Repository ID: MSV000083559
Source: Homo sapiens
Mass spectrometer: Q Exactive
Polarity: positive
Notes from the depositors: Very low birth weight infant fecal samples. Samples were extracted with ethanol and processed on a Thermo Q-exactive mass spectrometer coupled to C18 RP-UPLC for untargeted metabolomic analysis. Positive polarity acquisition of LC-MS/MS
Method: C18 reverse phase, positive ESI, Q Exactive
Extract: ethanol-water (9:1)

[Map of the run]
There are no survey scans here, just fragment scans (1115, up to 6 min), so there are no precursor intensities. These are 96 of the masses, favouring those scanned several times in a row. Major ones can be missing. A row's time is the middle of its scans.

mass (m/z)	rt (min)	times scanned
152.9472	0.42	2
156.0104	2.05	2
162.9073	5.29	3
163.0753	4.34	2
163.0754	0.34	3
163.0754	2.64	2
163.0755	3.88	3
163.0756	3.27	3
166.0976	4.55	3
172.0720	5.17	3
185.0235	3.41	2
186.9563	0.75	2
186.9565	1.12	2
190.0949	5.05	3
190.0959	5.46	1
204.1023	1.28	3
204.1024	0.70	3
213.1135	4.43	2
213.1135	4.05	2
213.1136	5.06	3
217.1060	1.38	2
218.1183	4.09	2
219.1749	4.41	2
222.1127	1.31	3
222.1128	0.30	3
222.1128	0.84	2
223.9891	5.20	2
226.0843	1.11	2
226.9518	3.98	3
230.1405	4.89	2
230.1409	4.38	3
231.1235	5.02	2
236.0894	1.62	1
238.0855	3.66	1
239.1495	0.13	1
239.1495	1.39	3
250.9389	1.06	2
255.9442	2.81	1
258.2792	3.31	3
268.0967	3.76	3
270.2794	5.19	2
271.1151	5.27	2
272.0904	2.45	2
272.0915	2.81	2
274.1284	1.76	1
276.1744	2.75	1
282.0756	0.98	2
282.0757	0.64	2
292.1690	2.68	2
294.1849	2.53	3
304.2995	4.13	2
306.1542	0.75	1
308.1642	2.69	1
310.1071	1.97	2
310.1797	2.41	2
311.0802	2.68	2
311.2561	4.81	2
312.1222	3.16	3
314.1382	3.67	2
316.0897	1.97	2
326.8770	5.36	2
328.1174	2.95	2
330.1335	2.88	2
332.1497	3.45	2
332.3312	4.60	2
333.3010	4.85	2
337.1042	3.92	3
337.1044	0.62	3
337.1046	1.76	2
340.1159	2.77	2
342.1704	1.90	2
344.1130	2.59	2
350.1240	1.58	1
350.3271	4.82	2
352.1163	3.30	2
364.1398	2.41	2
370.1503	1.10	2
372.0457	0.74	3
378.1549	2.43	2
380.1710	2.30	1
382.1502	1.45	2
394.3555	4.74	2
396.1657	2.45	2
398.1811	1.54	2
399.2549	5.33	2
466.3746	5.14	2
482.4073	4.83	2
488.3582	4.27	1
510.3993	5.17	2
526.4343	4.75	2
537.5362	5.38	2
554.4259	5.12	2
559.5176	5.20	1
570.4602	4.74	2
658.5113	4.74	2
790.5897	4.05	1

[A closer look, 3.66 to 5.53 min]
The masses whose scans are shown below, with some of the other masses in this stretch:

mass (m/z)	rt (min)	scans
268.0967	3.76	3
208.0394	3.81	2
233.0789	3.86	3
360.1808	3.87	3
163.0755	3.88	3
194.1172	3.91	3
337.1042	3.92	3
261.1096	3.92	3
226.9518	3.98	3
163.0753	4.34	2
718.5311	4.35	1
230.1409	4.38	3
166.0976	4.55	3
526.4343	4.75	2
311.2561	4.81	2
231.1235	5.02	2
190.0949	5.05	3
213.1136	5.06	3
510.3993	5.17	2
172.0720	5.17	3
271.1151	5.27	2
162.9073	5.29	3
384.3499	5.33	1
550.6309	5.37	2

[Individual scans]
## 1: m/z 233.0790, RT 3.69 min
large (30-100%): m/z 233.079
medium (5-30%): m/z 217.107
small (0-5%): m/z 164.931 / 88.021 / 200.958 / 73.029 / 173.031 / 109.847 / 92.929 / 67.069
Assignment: Ion formula C11H14NaO4+; adduct and structure open. Another ion of the same compound would help confirm this.

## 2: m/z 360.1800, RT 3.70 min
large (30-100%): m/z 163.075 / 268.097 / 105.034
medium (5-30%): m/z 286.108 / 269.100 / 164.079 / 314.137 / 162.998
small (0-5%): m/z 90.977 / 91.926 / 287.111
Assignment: Ion formula probably C20H26NO5+. Confidence 0.81.
Chance of each structure for C20H22O5 [M+NH4]+:
  27% Di(propylene glycol) dibenzoate, CC(COCC(C)OC(=O)c1ccccc1)OC(=O)c1ccccc1
  6% 3-(2-benzoyloxypropoxy)propyl benzoate, CC(COCCCOC(=O)c1ccccc1)OC(=O)c1ccccc1
  67% something else
Fragment ions:
  105.034 = C7H5O+
  163.075 = C10H11O2+
  286.108 = C16H16NO4+ (C4H10O lost)
  314.137 = C18H20NO4+ (C2H6O lost)

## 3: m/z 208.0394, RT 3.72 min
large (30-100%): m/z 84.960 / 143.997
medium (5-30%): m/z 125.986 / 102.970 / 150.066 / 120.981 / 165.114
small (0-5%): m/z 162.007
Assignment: Reads as calcium adduct ion (CaC7H10N3O2+). Confidence 0.80.

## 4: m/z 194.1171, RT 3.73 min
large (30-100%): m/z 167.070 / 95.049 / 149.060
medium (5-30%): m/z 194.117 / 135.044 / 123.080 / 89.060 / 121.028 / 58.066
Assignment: Ion formula C11H16NO2+; adduct and structure open. Confidence 0.92.
Fragment ions:
  58.066 = C3H8N+
  95.049 = C6H7O+ (C5H9NO lost)
  121.028 = C7H5O2+ (C4H11N lost)
  123.080 = C8H11O+ (C3H5NO lost)
  135.044 = C8H7O2+ (C3H9N lost)
  149.060 = C9H9O2+ (C2H7N lost)
  194.117 = precursor

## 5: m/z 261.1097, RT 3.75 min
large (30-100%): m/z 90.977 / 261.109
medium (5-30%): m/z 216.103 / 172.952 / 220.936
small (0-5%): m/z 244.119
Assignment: Reads as inorganic or metal-containing ion. A better scan would help confirm this. Confidence 0.78.

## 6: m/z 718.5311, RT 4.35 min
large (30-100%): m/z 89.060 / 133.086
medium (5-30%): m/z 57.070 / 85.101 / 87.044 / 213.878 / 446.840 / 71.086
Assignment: Likely formula C35H72O13 ([M+NH4]+, ion C35H76NO13+). Confidence 0.96. Likely class: Organooxygen compounds.
Chance of each structure for C35H72O13 [M+NH4]+:
  48% CCCCCCCCCCCOCCOCCOCCOCCOCCOCCOCCOCCOCCOCCOCCOCCO
  52% something else
Fragment ions:
  57.070 = C4H9+
  71.086 = C5H11+
  85.101 = C6H13+
  87.044 = C4H7O2+
  89.060 = C4H9O2+
  133.086 = C6H13O3+

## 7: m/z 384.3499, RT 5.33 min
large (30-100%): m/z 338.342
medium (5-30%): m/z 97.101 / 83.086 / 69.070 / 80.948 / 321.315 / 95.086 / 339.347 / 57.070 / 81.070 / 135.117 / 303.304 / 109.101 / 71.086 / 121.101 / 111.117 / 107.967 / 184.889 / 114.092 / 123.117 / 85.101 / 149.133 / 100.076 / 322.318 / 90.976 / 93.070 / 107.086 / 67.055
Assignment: Likely formula C23H45NO3 ([M+H]+, ion C23H46NO3+). Confidence 0.97.
Fragment ions:
  57.070 = C4H9+
  67.055 = C5H7+
  69.070 = C5H9+
  71.086 = C5H11+
  81.070 = C6H9+
  83.086 = C6H11+
  85.101 = C6H13+
  93.070 = C7H9+
  95.086 = C7H11+
  97.101 = C7H13+
  100.076 = C5H10NO+
  107.086 = C8H11+
  109.101 = C8H13+
  111.117 = C8H15+
  114.092 = C6H12NO+
  121.101 = C9H13+
  123.117 = C9H15+
  135.117 = C10H15+
  149.133 = C11H17+
  303.304 = C22H39+
  321.315 = C22H41O+ (CH5NO2 lost)
  338.342 = C22H44NO+ (CH2O2 lost)

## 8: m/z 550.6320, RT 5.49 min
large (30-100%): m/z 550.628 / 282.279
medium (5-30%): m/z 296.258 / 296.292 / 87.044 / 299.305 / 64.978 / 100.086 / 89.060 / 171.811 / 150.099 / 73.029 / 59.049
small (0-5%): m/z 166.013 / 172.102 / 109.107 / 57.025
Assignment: Small ions: 100.086 C4H10N3+, 89.060 C4H9O2+, 87.044 C4H7O2+, 73.029 C3H5O2+, 59.049 C3H7O+. Formula: undetermined. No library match.

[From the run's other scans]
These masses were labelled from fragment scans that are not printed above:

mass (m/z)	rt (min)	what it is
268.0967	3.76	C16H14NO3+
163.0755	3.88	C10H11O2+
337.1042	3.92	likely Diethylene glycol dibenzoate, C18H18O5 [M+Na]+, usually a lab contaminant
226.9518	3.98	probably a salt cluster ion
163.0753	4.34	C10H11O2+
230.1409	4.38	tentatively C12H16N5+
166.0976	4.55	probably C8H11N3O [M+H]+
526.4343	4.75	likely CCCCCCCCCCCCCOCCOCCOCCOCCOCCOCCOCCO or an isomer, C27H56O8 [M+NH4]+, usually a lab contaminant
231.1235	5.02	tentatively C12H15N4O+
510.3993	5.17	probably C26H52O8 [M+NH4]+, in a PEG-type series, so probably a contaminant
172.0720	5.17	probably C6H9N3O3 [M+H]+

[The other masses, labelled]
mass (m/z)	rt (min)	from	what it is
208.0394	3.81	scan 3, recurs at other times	probably a calcium adduct ion (perhaps background, or a peak's tail)
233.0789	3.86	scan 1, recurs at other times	probably C11H14NaO4+ (perhaps background, or a peak's tail)
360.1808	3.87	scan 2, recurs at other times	tentatively C20H26NO5+ (perhaps background, or a peak's tail)
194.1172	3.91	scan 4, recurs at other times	C11H16NO2+ (perhaps background, or a peak's tail)
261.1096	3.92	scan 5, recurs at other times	probably an inorganic or metal-containing ion (perhaps background, or a peak's tail)
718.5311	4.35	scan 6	probably C35H72O13 [M+NH4]+, in a PEG-type series, so probably a contaminant
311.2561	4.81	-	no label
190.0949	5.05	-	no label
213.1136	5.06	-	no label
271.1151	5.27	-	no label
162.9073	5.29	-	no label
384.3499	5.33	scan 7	probably C23H45NO3 [M+H]+
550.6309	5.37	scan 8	no label